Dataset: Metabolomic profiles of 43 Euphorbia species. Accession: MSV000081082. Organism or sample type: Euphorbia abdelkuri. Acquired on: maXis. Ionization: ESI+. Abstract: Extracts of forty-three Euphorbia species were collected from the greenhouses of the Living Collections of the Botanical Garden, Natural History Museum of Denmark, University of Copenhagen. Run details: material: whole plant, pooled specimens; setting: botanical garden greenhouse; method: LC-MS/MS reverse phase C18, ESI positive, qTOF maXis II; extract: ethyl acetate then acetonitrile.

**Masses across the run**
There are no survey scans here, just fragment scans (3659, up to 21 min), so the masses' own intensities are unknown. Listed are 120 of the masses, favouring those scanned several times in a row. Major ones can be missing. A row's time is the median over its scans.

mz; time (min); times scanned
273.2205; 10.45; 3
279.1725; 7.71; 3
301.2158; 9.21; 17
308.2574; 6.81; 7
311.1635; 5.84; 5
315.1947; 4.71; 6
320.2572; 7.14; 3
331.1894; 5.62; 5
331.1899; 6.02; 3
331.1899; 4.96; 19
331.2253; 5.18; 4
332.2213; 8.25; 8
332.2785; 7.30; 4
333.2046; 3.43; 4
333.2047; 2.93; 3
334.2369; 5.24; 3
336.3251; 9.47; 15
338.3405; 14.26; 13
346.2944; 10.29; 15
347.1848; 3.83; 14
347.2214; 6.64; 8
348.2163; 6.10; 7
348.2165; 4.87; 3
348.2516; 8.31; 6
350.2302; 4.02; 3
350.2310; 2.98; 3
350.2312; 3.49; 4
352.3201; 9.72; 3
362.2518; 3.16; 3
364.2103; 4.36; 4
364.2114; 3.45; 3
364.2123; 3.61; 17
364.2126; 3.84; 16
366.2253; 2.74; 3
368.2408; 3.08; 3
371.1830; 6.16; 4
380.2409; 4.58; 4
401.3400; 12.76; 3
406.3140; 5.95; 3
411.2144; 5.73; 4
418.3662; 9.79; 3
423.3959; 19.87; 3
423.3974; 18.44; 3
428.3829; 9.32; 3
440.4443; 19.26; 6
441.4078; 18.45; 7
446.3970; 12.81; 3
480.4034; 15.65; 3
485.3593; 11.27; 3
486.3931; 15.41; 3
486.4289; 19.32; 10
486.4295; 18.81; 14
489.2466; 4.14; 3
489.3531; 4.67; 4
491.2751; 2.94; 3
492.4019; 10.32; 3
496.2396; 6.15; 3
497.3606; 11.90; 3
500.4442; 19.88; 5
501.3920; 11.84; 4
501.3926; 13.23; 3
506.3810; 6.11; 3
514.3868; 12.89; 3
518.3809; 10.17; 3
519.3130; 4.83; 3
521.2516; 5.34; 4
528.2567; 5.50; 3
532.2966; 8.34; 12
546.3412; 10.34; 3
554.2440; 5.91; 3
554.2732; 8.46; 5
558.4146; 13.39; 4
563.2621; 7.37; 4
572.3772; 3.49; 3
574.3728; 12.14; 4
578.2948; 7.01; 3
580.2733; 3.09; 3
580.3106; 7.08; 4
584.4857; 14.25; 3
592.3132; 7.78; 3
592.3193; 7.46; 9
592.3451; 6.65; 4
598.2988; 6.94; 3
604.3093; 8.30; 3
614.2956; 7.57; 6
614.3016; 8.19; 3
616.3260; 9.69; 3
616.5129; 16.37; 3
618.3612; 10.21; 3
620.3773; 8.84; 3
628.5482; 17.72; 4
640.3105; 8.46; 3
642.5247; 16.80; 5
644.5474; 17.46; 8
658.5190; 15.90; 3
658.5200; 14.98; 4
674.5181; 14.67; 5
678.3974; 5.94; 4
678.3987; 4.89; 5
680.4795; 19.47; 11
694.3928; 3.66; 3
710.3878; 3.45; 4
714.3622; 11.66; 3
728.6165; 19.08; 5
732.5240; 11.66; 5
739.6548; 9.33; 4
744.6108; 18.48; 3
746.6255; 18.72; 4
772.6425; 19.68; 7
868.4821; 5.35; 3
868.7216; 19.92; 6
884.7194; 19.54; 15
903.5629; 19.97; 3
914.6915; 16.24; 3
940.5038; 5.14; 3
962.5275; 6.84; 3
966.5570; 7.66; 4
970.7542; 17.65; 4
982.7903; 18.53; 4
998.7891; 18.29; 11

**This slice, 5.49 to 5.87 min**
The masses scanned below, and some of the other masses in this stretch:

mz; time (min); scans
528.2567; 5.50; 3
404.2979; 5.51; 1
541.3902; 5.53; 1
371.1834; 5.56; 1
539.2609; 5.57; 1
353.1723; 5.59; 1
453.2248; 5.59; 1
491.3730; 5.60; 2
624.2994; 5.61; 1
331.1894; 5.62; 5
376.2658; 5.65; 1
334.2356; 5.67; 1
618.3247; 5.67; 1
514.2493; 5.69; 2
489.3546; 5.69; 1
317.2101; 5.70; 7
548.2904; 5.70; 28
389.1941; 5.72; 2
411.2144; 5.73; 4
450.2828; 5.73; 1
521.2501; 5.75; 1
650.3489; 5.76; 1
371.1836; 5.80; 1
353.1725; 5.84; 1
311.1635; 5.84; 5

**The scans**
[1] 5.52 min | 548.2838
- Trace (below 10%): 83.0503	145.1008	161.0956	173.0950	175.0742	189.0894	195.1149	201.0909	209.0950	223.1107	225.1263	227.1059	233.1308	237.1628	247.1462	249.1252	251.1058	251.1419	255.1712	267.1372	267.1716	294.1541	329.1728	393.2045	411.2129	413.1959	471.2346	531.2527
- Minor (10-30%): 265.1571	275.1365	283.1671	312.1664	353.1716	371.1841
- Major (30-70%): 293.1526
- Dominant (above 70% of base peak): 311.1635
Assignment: C29H42NO9+; most likely C29H38O9 as [M+NH4]+. No structure assigned. Estimated probability 0.92.
Annotated peaks:
223.1107 C16H15O+
237.1628 C18H21+
247.1462 C19H19+
251.1419 C18H19O+
265.1571 C19H21O+
283.1671 C19H23O2+
293.1526 C20H21O2+
311.1635 C20H23O3+
353.1716 C22H25O4+
371.1841 C22H27O5+
471.2346 C27H35O7+

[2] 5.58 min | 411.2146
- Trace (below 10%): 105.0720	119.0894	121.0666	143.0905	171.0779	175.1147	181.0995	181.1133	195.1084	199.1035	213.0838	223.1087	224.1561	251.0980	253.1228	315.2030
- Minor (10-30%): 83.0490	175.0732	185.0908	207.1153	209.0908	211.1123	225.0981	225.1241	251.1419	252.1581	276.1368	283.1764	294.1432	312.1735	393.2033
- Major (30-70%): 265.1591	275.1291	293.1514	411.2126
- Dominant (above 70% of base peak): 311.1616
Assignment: Best ion formula, uncertain: C25H31O5+. Estimated probability 0.85.
Annotated peaks:
83.0490 C5H7O+
175.0732 C11H11O2+
181.0995 C14H13+
207.1153 C16H15+
251.1419 C18H19O+
293.1514 C20H21O2+
294.1432 C16H22O5+•
311.1616 C20H23O3+
393.2033 C25H29O4+
411.2126 precursor

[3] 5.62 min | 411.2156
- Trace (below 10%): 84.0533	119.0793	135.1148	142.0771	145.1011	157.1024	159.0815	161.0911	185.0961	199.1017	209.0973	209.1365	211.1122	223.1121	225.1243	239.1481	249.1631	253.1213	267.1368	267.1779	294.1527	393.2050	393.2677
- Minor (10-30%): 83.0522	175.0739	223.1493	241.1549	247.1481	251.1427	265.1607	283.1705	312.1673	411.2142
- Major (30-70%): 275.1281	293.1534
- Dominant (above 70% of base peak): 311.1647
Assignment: Best ion formula, uncertain: C25H31O5+. This scan alone may not settle the call.

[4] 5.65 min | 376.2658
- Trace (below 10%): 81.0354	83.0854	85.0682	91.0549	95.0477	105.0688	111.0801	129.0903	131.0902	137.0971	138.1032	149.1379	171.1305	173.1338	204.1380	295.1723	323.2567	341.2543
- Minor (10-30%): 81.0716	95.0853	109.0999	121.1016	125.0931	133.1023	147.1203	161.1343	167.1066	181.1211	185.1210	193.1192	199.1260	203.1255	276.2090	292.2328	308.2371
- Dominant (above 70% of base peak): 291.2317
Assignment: Best ion formula, uncertain: C19H38NO6+. This scan alone may not settle the call.

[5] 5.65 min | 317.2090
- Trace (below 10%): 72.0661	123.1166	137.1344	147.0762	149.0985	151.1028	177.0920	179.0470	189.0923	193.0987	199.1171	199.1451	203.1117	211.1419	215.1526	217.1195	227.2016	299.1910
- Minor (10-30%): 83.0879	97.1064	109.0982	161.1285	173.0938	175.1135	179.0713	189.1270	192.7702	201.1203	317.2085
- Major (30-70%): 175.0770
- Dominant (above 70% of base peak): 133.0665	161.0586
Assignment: C20H29O3+; most likely C20H28O3 as [M+H]+. No structure assigned. Some main peaks are unassigned, so the spectrum may be mixed.

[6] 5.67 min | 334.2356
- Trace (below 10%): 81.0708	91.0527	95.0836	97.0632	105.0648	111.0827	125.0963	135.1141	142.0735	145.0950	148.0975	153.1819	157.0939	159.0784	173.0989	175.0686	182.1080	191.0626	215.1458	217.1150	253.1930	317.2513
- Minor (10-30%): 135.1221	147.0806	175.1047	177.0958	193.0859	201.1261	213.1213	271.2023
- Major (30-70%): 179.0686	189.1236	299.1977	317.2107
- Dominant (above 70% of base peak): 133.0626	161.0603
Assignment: C20H32NO3+; most likely C20H28O3 as [M+NH4]+. No structure assigned.

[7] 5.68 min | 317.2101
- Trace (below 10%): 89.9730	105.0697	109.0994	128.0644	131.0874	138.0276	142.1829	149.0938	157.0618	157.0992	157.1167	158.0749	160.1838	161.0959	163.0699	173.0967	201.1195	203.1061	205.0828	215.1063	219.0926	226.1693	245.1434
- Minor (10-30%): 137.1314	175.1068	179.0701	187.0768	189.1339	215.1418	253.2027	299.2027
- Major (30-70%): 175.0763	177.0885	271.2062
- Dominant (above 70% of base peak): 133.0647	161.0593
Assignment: C20H29O3+; most likely C20H28O3 as [M+H]+. No structure assigned. Estimated probability 0.97.
Annotated peaks:
105.0697 C8H9+
133.0647 C9H9O+
137.1314 C10H17+
157.0992 C12H13+
161.0593 C10H9O2+
161.0959 C11H13O+
203.1061 C13H15O2+
215.1418 C15H19O+

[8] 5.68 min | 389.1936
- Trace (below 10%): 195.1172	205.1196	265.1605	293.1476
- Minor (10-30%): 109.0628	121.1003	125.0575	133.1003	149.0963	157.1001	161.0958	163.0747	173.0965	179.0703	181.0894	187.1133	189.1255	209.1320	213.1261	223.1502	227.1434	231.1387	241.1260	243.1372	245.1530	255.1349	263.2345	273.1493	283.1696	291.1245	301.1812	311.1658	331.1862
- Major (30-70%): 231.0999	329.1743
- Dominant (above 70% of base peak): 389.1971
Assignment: Losses from the precursor: C6H10O4 to 243.1372, C6H12O6 to 209.1320. By mass alone: 157.1001 C12H13+, 133.1003 C10H13+.

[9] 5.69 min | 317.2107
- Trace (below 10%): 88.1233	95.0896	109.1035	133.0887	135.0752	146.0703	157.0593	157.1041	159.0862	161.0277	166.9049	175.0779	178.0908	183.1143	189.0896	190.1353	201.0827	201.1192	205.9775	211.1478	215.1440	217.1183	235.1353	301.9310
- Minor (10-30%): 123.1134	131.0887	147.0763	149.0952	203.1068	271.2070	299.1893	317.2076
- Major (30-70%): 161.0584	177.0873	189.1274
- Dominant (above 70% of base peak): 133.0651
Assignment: Ion formula C20H29O3+; adduct and structure open. This scan alone may not settle the call.

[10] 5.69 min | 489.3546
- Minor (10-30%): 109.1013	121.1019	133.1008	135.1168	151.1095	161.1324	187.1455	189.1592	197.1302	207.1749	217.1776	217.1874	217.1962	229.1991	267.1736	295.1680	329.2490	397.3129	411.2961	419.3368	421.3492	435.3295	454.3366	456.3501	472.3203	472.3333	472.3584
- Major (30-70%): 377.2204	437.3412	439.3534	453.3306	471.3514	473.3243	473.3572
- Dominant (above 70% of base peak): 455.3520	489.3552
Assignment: Best ion formula, uncertain: C30H49O5+.

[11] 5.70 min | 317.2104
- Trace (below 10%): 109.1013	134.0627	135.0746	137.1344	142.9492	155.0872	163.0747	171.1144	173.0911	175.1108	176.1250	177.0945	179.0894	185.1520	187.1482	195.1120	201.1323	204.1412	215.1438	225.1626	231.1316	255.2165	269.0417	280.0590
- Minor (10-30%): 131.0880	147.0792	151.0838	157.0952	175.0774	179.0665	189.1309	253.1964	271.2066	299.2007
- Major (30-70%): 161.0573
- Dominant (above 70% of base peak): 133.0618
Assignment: Best ion formula, uncertain: C20H29O3+. Some main peaks are unassigned, so the spectrum may be mixed.

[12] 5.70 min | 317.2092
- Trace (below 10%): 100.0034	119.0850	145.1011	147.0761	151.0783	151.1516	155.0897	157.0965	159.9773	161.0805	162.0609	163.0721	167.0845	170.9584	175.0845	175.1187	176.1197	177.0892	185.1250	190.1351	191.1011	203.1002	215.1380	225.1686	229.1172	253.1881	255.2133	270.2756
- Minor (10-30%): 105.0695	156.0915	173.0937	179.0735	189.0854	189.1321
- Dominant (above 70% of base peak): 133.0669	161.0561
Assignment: Best ion formula, uncertain: C20H29O3+. Some main peaks are unassigned, so the spectrum may be mixed.

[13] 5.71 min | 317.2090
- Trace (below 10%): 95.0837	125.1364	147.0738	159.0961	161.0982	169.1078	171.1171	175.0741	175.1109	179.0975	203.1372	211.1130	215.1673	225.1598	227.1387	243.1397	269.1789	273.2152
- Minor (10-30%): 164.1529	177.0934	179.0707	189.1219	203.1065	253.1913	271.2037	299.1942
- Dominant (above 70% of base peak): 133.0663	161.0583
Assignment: C20H29O3+; most likely C20H28O3 as [M+H]+. No structure assigned.

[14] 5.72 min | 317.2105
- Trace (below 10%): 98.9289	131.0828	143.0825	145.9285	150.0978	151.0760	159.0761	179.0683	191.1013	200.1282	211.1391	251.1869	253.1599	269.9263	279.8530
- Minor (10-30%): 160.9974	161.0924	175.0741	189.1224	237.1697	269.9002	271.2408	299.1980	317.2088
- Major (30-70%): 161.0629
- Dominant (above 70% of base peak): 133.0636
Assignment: C20H29O3+; most likely C20H28O3 as [M+H]+. No structure assigned. This scan alone may not settle the call. Estimated probability 0.90.
Annotated peaks:
133.0636 C9H9O+
175.0741 C11H11O2+
179.0683 C10H11O3+
299.1980 C20H27O2+
317.2088 precursor

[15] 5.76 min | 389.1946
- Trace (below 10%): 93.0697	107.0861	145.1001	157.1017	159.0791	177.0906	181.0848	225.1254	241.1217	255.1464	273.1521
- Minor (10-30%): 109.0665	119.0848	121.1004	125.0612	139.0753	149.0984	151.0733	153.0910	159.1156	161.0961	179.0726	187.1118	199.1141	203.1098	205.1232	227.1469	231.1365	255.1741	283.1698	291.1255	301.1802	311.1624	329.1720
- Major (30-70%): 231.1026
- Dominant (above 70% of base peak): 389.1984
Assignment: Losses from the precursor: C2H4O2 to 329.1720. By mass alone: 159.1156 C12H15+, 145.1001 C11H13+, 119.0848 C9H11+, 93.0697 C7H9+.

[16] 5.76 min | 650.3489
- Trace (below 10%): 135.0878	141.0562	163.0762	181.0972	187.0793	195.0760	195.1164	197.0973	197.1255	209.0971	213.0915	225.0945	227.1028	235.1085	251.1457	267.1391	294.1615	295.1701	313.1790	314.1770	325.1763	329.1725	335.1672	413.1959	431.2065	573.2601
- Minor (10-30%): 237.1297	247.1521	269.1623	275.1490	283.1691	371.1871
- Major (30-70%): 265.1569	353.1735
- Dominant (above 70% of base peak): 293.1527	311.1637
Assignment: Best ion formula, uncertain: C34H52NO11+. Estimated probability 0.78.
Annotated peaks:
195.1164 C15H15+
225.0945 C8H17O7+
247.1521 C12H23O5+
265.1569 C19H21O+
275.1490 C16H21NO3+•
293.1527 C20H21O2+
311.1637 C23H21N+•
313.1790 C20H25O3+
325.1763 C21H25O3+
329.1725 C20H25O4+
335.1672 C15H27O8+
353.1735 C22H25O4+
371.1871 C15H31O10+

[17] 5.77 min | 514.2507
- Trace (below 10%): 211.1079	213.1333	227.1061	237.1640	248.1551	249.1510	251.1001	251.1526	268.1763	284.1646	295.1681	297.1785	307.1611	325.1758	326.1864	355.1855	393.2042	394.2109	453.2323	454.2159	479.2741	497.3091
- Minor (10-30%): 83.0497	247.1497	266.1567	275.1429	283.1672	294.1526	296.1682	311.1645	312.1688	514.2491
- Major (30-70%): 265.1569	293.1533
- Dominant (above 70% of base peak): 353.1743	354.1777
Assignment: Best ion formula, uncertain: C29H37O8+. The selected precursor is its M+1 isotope peak.

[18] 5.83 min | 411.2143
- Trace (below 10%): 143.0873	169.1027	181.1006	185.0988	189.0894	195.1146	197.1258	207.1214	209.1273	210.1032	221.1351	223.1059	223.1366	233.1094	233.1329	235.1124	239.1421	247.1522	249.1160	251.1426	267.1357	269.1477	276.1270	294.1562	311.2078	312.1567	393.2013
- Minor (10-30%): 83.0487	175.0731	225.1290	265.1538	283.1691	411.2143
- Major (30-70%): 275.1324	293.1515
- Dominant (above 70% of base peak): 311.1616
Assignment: Best ion formula, uncertain: C25H31O5+. This spectrum alone may not be enough to confirm it. Estimated probability 0.54.
Annotated peaks:
83.0487 C5H7O+
181.1006 C14H13+
189.0894 C12H13O2+
207.1214 C9H19O5+
239.1421 C17H19O+
267.1357 C18H19O2+
293.1515 C20H21O2+
311.1616 C20H23O3+
411.2143 precursor

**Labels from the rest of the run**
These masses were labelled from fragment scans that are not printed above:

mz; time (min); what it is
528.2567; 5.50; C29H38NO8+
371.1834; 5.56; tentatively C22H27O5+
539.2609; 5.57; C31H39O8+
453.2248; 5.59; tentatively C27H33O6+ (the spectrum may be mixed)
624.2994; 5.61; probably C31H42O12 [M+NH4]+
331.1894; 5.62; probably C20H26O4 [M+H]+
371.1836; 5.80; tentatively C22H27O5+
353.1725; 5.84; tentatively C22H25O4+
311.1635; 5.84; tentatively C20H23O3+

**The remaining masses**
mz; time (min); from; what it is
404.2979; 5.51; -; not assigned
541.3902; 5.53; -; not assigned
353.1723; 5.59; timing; probably [M+Na]+ of the molecule that gives 331.1894 (C20H26O4)
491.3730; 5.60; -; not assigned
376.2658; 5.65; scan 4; tentatively C19H38NO6+
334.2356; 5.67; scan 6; probably C20H28O3 [M+NH4]+
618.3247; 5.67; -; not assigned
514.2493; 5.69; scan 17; perhaps an isotope peak of C29H37O8+
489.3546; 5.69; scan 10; tentatively C30H49O5+
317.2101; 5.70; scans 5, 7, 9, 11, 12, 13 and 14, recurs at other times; probably C20H28O3 [M+H]+ (the spectrum may be mixed) (perhaps background, or a peak's tail)
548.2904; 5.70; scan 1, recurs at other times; probably C29H38O9 [M+NH4]+ (perhaps background, or a peak's tail)
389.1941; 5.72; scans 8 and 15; not assigned
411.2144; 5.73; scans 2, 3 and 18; tentatively C25H31O5+
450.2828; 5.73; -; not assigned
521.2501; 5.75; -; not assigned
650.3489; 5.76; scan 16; tentatively C34H52NO11+

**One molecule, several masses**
- At 5.62 min, 2 masses probably come from one molecule, C20H26O4: 331.1894 [M+H]+ and 353.1723 [M+Na]+.